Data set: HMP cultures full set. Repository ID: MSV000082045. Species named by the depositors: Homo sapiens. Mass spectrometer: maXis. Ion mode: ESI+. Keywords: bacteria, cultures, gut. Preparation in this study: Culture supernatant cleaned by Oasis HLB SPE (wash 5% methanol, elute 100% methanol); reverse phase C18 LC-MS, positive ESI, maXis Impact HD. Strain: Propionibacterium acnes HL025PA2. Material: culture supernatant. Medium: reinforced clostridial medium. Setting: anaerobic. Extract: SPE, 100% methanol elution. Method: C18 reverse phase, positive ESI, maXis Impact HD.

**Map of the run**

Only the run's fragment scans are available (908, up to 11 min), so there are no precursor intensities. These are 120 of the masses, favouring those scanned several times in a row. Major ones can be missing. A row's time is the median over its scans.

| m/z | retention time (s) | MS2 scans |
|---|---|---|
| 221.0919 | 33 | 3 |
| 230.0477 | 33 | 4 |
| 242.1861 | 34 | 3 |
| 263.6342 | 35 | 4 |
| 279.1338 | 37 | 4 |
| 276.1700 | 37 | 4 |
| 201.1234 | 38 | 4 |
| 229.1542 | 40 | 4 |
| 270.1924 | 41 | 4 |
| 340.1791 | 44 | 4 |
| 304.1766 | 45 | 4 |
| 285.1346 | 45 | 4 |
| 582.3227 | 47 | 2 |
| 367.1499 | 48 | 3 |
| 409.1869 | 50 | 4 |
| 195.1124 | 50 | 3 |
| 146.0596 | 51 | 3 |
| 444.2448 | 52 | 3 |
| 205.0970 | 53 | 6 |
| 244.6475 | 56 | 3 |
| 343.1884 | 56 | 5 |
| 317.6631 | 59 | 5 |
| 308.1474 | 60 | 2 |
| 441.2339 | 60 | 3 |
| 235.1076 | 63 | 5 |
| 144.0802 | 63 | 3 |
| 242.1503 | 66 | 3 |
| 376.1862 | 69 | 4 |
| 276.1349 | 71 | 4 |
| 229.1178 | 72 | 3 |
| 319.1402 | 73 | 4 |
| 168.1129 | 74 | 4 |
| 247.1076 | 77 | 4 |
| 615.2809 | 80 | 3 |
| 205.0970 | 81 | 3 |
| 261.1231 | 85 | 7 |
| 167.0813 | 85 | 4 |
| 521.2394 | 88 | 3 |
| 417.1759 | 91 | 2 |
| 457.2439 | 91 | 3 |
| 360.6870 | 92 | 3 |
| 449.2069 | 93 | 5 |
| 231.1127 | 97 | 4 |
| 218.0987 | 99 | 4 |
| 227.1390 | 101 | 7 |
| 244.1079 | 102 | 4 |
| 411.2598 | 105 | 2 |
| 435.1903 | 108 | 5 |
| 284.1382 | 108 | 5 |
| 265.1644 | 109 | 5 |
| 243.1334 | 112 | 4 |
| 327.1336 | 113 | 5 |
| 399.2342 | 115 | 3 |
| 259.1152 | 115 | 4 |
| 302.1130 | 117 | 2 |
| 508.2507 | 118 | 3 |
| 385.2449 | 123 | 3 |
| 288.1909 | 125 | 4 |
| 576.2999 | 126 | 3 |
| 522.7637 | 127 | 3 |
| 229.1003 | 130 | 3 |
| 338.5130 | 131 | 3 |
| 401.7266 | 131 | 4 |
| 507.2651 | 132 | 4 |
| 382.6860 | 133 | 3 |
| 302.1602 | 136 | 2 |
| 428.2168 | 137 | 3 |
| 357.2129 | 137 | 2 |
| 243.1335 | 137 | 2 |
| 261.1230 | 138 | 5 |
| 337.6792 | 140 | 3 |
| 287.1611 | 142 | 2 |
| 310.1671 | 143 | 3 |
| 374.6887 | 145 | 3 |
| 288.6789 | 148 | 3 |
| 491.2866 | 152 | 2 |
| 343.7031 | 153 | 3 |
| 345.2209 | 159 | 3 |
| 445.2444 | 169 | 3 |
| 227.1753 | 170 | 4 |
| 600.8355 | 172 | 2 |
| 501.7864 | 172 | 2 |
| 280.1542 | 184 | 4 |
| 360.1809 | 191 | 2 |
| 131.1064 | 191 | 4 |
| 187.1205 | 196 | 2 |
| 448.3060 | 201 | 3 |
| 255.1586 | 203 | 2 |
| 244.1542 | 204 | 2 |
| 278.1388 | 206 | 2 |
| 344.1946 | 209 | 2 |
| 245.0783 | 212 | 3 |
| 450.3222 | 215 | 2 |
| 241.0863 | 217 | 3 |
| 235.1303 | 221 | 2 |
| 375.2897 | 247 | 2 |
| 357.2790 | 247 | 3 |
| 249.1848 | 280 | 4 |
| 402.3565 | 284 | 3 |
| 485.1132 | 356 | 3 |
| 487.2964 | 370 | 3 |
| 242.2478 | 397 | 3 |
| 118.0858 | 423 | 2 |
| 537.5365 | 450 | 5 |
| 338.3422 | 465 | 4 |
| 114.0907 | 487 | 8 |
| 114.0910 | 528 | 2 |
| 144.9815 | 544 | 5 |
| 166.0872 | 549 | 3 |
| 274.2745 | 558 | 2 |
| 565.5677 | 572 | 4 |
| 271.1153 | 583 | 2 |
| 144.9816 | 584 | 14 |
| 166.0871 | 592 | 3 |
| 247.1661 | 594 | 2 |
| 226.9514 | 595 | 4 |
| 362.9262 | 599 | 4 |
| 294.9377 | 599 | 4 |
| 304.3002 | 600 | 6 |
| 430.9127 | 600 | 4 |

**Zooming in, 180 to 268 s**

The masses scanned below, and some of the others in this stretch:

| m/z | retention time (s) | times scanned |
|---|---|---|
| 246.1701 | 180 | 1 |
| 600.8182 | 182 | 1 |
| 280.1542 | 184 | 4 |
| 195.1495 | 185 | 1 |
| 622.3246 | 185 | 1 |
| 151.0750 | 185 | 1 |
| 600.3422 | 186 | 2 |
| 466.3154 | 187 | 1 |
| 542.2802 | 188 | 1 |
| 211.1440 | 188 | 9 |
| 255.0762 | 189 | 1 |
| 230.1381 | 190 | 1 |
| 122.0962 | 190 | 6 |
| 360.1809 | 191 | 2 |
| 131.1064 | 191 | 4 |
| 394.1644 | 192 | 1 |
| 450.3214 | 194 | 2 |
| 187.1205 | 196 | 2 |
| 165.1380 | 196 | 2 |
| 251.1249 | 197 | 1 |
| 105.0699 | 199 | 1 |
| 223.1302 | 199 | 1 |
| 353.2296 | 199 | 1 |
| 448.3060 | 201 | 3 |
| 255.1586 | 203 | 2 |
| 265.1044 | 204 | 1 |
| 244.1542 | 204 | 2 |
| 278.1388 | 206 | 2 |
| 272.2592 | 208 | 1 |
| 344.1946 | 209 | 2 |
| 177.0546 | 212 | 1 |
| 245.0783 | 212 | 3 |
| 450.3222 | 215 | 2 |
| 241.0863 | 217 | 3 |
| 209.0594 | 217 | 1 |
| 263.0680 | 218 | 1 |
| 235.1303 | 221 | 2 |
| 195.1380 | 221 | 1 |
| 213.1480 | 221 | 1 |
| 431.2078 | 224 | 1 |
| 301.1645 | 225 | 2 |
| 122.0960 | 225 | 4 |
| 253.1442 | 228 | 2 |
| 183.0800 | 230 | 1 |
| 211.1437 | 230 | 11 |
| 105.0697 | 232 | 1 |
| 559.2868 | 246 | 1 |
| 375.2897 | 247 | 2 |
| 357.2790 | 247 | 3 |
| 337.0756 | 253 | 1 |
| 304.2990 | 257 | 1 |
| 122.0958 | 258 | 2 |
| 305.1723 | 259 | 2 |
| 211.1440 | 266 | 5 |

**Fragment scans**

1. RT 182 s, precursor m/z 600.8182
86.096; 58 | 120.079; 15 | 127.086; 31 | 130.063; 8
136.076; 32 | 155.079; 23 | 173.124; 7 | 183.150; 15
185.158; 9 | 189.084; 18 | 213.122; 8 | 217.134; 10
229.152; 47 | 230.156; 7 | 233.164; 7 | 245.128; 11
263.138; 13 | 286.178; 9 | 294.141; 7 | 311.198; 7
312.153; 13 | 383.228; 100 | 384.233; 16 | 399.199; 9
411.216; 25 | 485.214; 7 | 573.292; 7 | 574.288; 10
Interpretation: Fragments with one fitting formula: 136.076 C8H10NO+, 86.096 C5H12N+.

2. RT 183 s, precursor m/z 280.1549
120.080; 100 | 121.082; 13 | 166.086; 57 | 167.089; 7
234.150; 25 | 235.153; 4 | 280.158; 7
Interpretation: Ion formula C15H22NO4+; adduct and structure open. Estimated probability 1.00. Likely class: Carboxylic acids and derivatives.
Annotated peaks:
120.080: C8H10N+
166.086: C9H12NO2+
234.150: C14H20NO2+ (loss of CH2O2)

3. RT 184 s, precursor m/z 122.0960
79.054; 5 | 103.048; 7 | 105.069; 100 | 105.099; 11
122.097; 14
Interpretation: Ion formula C8H12N+; adduct and structure open. Estimated probability 0.92.
Annotated peaks:
79.054: C6H7+ (loss of C2H5N)
105.069: C8H9+ (loss of NH3)
122.097: C8H12N+ (precursor)

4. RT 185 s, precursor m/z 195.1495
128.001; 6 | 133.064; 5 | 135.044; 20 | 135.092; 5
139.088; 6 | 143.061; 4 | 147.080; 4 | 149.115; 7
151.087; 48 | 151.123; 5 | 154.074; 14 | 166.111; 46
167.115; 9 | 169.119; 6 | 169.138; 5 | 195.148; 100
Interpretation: Ion formula probably C11H19N2O+. Estimated probability 0.73.
Annotated peaks:
135.092: C8H11N2+ (loss of C3H8O)
151.087: C8H11N2O+ (loss of C3H8)
151.123: C9H15N2+ (loss of C2H4O)
166.111: C9H14N2O+•
195.148: C11H19N2O+ (precursor)

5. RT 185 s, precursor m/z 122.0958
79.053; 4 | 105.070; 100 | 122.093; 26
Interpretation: Ion formula C8H12N+; adduct and structure open. Estimated probability 1.00. Likely class: Benzene and substituted derivatives.
Annotated peaks:
79.053: C6H7+ (loss of C2H5N)
105.070: C8H9+ (loss of NH3)

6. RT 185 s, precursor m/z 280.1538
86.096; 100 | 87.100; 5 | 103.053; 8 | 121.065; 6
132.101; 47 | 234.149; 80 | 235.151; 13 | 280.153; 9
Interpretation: Ion formula C15H22NO4+; adduct and structure open. Estimated probability 1.00. Likely class: Carboxylic acids and derivatives.
Annotated peaks:
86.096: C5H12N+
103.053: C8H7+
121.065: C8H9O+
132.101: C6H14NO2+
234.149: C14H20NO2+ (loss of CH2O2)
280.153: C15H22NO4+ (precursor)

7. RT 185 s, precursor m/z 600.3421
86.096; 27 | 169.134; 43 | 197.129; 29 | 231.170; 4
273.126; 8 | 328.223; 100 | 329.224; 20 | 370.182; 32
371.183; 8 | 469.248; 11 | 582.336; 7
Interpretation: Ion formula probably C28H50N5O7S+. Estimated probability 0.80.
Annotated peaks:
86.096: C5H12N+
169.134: C9H17N2O+
197.129: C10H17N2O2+
231.170: C11H23N2O3+
328.223: C16H30N3O4+

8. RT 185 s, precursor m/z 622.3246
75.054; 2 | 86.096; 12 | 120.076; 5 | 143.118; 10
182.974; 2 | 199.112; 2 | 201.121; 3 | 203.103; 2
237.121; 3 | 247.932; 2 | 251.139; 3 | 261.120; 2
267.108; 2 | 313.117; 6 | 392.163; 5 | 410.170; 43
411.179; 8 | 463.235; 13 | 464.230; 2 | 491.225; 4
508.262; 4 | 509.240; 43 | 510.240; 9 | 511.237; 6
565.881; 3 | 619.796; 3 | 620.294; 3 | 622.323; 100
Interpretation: Ion formula probably C28H49N5NaO7S+. This ion alone may not settle the call. Estimated probability 0.79.
Annotated peaks:
75.054: C2H7N2O+
86.096: C5H12N+
120.076: C3H10N3O2+
143.118: C7H15N2O+
491.225: C22H36N4NaO5S+
622.323: C28H49N5NaO7S+ (precursor)

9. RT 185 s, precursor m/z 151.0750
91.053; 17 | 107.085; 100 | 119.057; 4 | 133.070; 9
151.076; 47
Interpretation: C9H11O2+; most likely C9H10O2 as [M+H]+. No structure assigned. This scan alone may not settle the call. Estimated probability 0.93.
Annotated peaks:
91.053: C7H7+ (loss of C2H4O2)
107.085: C8H11+ (loss of CO2)
151.076: C9H11O2+ (precursor)
Structure candidates for C9H10O2 [M+H]+, most likely first:
3,4-Dimethylbenzoic acid, Cc1ccc(C(=O)O)cc1C 9%
3,5-dimethylbenzoic acid, Cc1cc(C)cc(C(=O)O)c1 5%
something else 86%

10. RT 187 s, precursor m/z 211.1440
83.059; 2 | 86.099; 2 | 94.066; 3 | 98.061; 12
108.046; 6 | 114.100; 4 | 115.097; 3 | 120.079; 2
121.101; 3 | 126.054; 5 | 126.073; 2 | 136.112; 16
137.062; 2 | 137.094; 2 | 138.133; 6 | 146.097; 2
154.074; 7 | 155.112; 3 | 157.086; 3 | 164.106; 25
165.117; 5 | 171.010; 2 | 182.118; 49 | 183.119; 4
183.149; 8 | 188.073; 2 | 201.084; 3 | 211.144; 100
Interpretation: C11H19N2O2+; most likely C11H18N2O2 as [M+H]+. No structure assigned. Estimated probability 0.89.
Annotated peaks:
83.059: C4H7N2+
94.066: C6H8N+
120.079: C8H10N+ (loss of C3H9NO2)
121.101: C9H13+ (loss of C2H6N2O2)
126.054: C6H8NO2+ (loss of C5H11N)
136.112: C9H14N+ (loss of C2H5NO2)
137.094: C9H13O+ (loss of C2H6N2O)
146.097: C10H12N+
154.074: C7H10N2O2+•
164.106: C10H14NO+ (loss of CH5NO)
182.118: C10H16NO2+ (loss of CH3N)
183.149: C10H19N2O+ (loss of CO)
211.144: C11H19N2O2+ (precursor)
Structure candidates for C11H18N2O2 [M+H]+, most likely first:
Cyclo(proline-leucine), CC(C)CC1NC(=O)C2CCCN2C1=O 10%
O=C1OC2(CCNCC2)C2CCNCC12 3%
CN1OC2(CC1=O)CC1CCC(C2)N1C 3%
something else 84%

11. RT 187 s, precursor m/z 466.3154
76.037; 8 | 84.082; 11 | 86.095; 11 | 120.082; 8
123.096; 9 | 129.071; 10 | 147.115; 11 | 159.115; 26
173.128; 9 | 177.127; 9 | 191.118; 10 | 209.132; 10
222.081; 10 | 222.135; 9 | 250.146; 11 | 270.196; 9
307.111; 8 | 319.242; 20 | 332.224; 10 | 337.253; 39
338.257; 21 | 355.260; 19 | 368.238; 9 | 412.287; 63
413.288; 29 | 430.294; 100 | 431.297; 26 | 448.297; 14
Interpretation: [M+H]+ of C26H43NO6; a weak lead is glycohyocholic acid, CC(CCC(=O)NCC(=O)O)C1CCC2C3C(O)C(O)C4CC(O)CCC4(C)C3CCC12C or something close to it. Estimated probability 0.54. Likely class: Steroids and steroid derivatives.
Annotated peaks:
84.082: C5H10N+
86.095: C5H12N+
159.115: C12H15+
177.127: C12H17O+
209.132: C16H17+
319.242: C24H31+
332.224: C20H30NO3+
337.253: C24H33O+
355.260: C24H35O2+
430.294: C26H40NO4+ (loss of 2 H2O)

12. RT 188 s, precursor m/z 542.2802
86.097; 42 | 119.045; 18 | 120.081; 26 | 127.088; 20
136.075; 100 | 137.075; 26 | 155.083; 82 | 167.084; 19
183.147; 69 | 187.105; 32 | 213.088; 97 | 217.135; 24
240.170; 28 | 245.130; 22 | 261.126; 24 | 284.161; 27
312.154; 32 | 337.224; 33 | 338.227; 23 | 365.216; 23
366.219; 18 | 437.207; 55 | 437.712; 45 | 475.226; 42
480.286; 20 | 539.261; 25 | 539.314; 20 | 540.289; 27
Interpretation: Fragments with one fitting formula: 120.081 C8H10N+, 86.097 C5H12N+.

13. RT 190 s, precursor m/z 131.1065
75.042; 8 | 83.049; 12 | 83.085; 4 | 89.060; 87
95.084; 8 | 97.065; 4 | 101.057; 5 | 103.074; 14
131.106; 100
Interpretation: C7H15O2+; most likely C7H14O2 as [M+H]+. No structure assigned. Estimated probability 0.86.
Annotated peaks:
83.049: C5H7O+
83.085: C6H11+ (loss of CH4O2)
95.084: C7H11+ (loss of 2 H2O)
97.065: C6H9O+
103.074: C5H11O2+ (loss of C2H4)
131.106: C7H15O2+ (precursor)
Structure candidates for C7H14O2 [M+H]+, most likely first:
pentyl acetate, CCCCCOC(C)=O 26%
Methyl hexanoate, CCCCCC(=O)OC 14%
Heptanoate, CCCCCCC(=O)O 10%
Propyl isobutyrate, CCCOC(=O)C(C)C 3%
propyl butanoate, CCCOC(=O)CCC 3%
something else 44%

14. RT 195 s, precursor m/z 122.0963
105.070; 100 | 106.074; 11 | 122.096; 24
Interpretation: Ion formula C8H12N+; adduct and structure open. Estimated probability 1.00. Likely class: Benzene and substituted derivatives.
Annotated peaks:
105.070: C8H9+ (loss of NH3)
122.096: C8H12N+ (precursor)

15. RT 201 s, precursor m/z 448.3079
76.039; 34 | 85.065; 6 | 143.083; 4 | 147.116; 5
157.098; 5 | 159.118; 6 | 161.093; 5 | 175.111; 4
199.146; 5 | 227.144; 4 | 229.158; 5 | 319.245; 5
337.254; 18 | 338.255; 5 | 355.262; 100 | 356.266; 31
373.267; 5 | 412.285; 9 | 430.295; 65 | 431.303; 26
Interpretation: C26H42NO5+; most likely C26H41NO5 as [M+H]+. No structure assigned. Estimated probability 0.95. Likely class: Steroids and steroid derivatives.
Annotated peaks:
76.039: C2H6NO2+
85.065: C5H9O+
147.116: C11H15+
175.111: C12H15O+
229.158: C16H21O+
319.245: C17H35O5+
337.254: C24H33O+
355.262: C24H35O2+ (loss of C2H7NO3)
412.285: C26H38NO3+ (loss of 2 H2O)
430.295: C26H40NO4+ (loss of H2O)
431.303: C26H41NO4+•
Structure candidates for C26H41NO5 [M+H]+, most likely first:
7-oxo-glycolithocholate, CC(CCC(=O)NCC(=O)O)C1CCC2C3C(=O)CC4CC(O)CCC4(C)C3CCC12C 13%
CC(CCC(=O)NCC(=O)O)C1CCC2C3CC(=O)C4CC(O)CCC4(C)C3CCC12C (in silico) 4%
something else 83%

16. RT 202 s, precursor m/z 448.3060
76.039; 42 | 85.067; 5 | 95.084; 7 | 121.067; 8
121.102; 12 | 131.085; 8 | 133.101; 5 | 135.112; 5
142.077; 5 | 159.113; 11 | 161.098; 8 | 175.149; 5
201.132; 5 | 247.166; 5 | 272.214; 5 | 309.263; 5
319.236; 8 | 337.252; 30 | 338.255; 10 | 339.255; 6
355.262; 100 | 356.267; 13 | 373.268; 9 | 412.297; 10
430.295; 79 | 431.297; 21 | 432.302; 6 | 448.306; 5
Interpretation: C26H42NO5+; most likely C26H41NO5 as [M+H]+. No structure assigned. Estimated probability 0.93. Likely class: Steroids and steroid derivatives.
Annotated peaks:
76.039: C2H6NO2+
95.084: C7H11+
121.102: C9H13+
131.085: C10H11+
133.101: C10H13+
337.252: C24H33O+
355.262: C24H35O2+ (loss of C2H7NO3)
430.295: C26H40NO4+ (loss of H2O)
448.306: C26H42NO5+ (precursor)
Structure candidates for C26H41NO5 [M+H]+, most likely first:
7-oxo-glycolithocholate, CC(CCC(=O)NCC(=O)O)C1CCC2C3C(=O)CC4CC(O)CCC4(C)C3CCC12C 13%
CC(CCC(=O)NCC(=O)O)C1CCC2C3CC(=O)C4CC(O)CCC4(C)C3CCC12C (in silico) 4%
something else 83%

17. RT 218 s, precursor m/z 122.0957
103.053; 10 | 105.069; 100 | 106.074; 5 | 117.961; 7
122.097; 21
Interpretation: Ion formula C8H12N+; adduct and structure open. Estimated probability 1.00. Likely class: Benzene and substituted derivatives.
Annotated peaks:
105.069: C8H9+ (loss of NH3)
122.097: C8H12N+ (precursor)

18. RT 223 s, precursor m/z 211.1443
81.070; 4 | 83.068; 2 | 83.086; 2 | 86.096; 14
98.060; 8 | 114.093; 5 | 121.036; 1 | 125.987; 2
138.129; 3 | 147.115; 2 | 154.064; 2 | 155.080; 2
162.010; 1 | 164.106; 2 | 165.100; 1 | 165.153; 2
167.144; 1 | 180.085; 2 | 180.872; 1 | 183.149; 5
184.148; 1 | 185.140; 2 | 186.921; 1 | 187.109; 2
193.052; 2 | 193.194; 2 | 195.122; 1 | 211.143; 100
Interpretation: Ion formula C11H19N2O2+; adduct and structure open. Estimated probability 0.95. Likely class: Carboxylic acids and derivatives.
Annotated peaks:
81.070: C6H9+
83.086: C6H11+
86.096: C5H12N+
98.060: C5H8NO+
155.080: C7H11N2O2+ (loss of C4H8)
164.106: C10H14NO+ (loss of CH5NO)
183.149: C10H19N2O+ (loss of CO)
211.143: C11H19N2O2+ (precursor)
Structure candidates for C11H18N2O2 [M+H]+, most likely first:
Cyclo(proline-leucine), CC(C)CC1NC(=O)C2CCCN2C1=O 8%
CCCCC1NC(=O)C2CCCN2C1=O 3%
something else 89%

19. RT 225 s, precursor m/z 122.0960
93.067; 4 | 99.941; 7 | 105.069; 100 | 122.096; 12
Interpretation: Ion formula C8H12N+; adduct and structure open. Estimated probability 1.00.
Annotated peaks:
105.069: C8H9+ (loss of NH3)
122.096: C8H12N+ (precursor)

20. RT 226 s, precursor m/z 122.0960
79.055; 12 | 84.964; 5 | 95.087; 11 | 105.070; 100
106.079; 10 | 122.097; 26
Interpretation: Ion formula C8H12N+; adduct and structure open. Estimated probability 1.00. Likely class: Benzene and substituted derivatives.
Annotated peaks:
79.055: C6H7+ (loss of C2H5N)
105.070: C8H9+ (loss of NH3)
106.079: C8H10+•
122.097: C8H12N+ (precursor)

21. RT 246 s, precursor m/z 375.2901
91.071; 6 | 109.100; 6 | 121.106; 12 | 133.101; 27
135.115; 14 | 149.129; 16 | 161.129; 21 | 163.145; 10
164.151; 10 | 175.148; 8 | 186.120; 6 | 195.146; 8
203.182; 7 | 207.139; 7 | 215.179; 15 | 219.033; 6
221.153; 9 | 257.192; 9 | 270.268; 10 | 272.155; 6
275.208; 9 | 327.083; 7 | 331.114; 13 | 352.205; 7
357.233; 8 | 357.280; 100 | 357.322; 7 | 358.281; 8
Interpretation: Ion formula C24H39O3+; adduct and structure open. Estimated probability 1.00. Likely class: Steroids and steroid derivatives.
Annotated peaks:
109.100: C8H13+
133.101: C10H13+
135.115: C10H15+
175.148: C13H19+
215.179: C16H23+
221.153: C14H21O2+
357.280: C24H37O2+ (loss of H2O)

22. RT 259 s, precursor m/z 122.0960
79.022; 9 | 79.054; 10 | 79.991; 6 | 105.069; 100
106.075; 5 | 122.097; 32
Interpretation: Ion formula C8H12N+; adduct and structure open. Estimated probability 1.00. Likely class: Benzene and substituted derivatives.
Annotated peaks:
79.054: C6H7+ (loss of C2H5N)
105.069: C8H9+ (loss of NH3)
122.097: C8H12N+ (precursor)

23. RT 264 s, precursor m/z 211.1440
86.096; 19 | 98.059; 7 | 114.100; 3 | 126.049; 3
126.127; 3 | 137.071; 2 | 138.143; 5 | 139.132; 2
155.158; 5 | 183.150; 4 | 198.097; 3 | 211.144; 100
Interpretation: C11H19N2O2+; most likely C11H18N2O2 as [M+H]+. No structure assigned. Estimated probability 0.95. Likely class: Carboxylic acids and derivatives.
Annotated peaks:
86.096: C5H12N+
98.059: C5H8NO+
126.127: C8H16N+ (loss of C3H3NO2)
137.071: C7H9N2O+ (loss of C4H10O)
183.150: C10H19N2O+ (loss of CO)
211.144: C11H19N2O2+ (precursor)
Structure candidates for C11H18N2O2 [M+H]+, most likely first:
Cyclo(proline-leucine), CC(C)CC1NC(=O)C2CCCN2C1=O 34%
CCCCC1NC(=O)C2CCCN2C1=O 6%
something else 60%

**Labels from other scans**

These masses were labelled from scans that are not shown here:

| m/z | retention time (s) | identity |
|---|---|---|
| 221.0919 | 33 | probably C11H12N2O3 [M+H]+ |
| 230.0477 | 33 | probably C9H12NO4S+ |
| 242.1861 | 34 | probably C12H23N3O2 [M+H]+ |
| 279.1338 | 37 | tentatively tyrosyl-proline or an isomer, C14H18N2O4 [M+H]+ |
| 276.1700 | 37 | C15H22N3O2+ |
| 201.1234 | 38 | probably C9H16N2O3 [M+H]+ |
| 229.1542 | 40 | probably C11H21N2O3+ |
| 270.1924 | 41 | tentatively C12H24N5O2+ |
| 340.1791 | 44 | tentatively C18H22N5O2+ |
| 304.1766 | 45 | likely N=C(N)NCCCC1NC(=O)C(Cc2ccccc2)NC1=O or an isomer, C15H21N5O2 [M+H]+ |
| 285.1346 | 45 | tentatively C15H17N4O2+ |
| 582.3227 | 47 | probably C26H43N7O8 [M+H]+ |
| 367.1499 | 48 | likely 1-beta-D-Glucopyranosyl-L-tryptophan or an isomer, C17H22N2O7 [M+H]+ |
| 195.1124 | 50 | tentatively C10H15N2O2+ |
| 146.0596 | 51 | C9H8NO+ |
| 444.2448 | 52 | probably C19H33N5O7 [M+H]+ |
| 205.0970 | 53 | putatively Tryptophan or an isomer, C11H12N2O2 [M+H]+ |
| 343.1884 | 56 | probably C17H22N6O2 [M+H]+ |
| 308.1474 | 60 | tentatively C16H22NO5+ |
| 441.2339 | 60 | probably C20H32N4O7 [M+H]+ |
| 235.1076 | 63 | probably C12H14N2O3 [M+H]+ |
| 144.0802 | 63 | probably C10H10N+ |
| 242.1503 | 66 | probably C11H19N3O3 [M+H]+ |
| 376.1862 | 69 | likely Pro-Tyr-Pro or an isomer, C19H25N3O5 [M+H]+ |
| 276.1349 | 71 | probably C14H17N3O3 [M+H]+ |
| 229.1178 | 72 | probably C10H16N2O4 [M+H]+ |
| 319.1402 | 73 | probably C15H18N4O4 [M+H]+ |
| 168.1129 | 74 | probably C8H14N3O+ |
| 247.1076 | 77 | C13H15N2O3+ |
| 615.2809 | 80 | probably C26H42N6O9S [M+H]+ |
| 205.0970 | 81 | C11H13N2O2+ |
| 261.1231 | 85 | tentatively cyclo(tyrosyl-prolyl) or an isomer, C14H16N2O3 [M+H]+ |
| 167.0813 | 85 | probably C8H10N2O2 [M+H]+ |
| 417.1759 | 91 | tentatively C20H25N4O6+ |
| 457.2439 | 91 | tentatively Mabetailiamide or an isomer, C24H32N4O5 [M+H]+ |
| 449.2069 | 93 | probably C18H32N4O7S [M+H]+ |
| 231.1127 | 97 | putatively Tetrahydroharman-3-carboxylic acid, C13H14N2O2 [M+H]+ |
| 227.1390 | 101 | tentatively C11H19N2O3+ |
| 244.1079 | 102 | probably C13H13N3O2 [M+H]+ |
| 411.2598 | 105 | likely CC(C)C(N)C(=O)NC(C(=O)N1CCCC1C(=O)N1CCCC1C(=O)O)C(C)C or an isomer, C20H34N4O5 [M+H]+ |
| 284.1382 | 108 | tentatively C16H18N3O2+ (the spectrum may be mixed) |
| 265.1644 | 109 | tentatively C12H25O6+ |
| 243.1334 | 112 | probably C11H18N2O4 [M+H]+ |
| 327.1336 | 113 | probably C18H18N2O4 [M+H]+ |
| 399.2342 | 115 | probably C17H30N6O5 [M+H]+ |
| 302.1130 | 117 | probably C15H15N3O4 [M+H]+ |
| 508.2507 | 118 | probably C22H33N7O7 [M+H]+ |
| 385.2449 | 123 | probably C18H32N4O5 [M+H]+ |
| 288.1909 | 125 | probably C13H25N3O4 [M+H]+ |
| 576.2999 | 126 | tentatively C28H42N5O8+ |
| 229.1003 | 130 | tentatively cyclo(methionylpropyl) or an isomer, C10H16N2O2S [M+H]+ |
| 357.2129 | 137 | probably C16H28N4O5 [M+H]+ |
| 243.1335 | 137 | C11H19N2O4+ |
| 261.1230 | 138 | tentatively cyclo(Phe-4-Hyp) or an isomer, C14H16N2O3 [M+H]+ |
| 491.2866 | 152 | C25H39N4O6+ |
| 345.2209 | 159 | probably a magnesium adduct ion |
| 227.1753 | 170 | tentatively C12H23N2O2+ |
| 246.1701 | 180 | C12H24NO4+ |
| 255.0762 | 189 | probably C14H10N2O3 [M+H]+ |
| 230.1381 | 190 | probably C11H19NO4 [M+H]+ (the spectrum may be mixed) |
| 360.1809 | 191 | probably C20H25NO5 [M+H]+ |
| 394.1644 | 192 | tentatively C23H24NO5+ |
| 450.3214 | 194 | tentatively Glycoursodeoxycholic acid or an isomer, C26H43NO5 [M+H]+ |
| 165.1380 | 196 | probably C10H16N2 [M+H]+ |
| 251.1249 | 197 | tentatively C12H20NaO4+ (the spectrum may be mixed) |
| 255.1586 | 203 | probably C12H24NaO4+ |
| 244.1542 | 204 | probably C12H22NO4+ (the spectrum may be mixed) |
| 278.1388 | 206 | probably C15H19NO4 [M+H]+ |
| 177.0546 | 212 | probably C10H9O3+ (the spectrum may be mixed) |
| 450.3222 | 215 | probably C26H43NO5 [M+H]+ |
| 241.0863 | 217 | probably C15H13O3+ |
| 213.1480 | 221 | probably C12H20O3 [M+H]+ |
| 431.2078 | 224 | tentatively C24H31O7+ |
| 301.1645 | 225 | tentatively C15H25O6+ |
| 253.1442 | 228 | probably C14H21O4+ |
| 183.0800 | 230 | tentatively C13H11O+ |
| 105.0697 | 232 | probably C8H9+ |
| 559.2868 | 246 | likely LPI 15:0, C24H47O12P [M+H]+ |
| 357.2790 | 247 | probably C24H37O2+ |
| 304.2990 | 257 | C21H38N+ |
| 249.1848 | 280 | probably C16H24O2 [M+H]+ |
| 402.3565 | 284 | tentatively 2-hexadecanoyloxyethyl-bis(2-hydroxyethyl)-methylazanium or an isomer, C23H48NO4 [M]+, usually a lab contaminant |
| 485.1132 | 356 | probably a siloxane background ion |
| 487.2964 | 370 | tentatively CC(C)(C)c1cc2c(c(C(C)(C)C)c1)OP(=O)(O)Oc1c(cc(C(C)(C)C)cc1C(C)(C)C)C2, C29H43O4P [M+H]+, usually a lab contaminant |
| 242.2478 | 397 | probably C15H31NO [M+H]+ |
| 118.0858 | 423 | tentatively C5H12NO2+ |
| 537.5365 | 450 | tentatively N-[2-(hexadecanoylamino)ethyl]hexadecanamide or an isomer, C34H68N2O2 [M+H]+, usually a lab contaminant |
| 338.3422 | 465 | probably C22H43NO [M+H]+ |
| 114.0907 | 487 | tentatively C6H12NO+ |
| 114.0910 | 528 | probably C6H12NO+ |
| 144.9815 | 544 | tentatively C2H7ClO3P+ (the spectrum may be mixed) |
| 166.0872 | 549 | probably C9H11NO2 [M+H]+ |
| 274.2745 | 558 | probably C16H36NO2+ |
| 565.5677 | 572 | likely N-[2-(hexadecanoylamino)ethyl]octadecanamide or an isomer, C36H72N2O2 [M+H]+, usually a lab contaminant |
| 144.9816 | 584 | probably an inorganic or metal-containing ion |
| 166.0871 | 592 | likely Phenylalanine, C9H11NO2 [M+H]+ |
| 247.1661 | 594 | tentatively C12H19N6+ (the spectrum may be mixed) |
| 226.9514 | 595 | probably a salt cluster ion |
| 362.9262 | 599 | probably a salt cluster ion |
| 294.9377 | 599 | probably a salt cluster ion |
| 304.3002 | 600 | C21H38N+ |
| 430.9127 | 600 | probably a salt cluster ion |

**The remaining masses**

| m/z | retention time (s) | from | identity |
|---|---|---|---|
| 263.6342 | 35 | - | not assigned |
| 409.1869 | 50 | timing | probably [2M+H]+ of the molecule that gives 205.0970 (putatively Tryptophan or an isomer) |
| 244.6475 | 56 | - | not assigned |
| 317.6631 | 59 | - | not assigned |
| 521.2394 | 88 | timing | probably [2M+H]+ of the molecule that gives 261.1231 (tentatively cyclo(tyrosyl-prolyl) or an isomer) |
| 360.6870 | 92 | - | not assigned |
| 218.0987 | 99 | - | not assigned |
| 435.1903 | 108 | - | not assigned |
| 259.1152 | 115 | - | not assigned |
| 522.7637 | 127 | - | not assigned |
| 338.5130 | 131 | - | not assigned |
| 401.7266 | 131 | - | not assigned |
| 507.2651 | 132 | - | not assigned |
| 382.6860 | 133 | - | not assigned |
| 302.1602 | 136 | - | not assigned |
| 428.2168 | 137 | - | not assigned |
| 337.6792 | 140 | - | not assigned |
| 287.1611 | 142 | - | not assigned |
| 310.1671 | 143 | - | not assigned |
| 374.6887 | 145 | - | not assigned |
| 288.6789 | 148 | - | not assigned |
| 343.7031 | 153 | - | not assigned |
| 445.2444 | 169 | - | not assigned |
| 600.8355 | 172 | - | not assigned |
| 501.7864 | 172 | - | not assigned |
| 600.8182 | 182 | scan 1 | not assigned |
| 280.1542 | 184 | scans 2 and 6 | C15H22NO4+ |
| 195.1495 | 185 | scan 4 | tentatively C11H19N2O+ |
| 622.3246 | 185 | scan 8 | tentatively C28H49N5NaO7S+ |
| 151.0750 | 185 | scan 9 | probably C9H10O2 [M+H]+ |
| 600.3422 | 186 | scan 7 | tentatively C28H50N5O7S+ |
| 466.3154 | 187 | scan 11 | tentatively glycohyocholic acid or an isomer, C26H43NO6 [M+H]+ |
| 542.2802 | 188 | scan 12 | not assigned |
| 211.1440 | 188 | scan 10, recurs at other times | probably C11H18N2O2 [M+H]+ (perhaps background, or a peak's tail) |
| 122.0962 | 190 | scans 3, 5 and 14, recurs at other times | C8H12N+ (perhaps background, or a peak's tail) |
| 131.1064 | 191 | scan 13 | probably C7H14O2 [M+H]+ |
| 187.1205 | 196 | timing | probably [M+Na]+ of the molecule that gives 165.1380 (C10H16N2) |
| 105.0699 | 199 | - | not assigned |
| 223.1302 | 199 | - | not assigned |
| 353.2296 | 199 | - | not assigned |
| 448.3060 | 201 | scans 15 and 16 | probably C26H41NO5 [M+H]+ |
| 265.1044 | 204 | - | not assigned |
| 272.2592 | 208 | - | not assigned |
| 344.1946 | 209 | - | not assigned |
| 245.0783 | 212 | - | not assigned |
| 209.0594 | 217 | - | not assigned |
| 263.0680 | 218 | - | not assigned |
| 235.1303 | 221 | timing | probably [M+Na]+ of the molecule that gives 213.1480 (C12H20O3) |
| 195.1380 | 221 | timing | probably [M+H-H2O]+ of the molecule that gives 213.1480 (C12H20O3) |
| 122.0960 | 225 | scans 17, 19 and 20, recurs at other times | C8H12N+ (perhaps background, or a peak's tail) |
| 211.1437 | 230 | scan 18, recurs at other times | C11H19N2O2+ (perhaps background, or a peak's tail) |
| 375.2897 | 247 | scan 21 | C24H39O3+ |
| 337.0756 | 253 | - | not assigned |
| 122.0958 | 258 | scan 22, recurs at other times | C8H12N+ (perhaps background, or a peak's tail) |
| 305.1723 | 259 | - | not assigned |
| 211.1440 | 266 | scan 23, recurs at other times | probably C11H18N2O2 [M+H]+ (perhaps background, or a peak's tail) |
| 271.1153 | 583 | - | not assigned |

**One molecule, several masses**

- At 53 s, 2 masses probably come from one molecule, putatively Tryptophan or an isomer (C11H12N2O2): 205.0970 [M+H]+ and 409.1869 [2M+H]+.
- At 85 s, 2 masses probably come from one molecule, tentatively cyclo(tyrosyl-prolyl) or an isomer (C14H16N2O3): 261.1231 [M+H]+ and 521.2394 [2M+H]+.
- At 196 s, 2 masses probably come from one molecule, C10H16N2: 165.1380 [M+H]+ and 187.1205 [M+Na]+.
- At 221 s, 3 masses probably come from one molecule, C12H20O3: 213.1480 [M+H]+, 235.1303 [M+Na]+ and 195.1380 [M+H-H2O]+.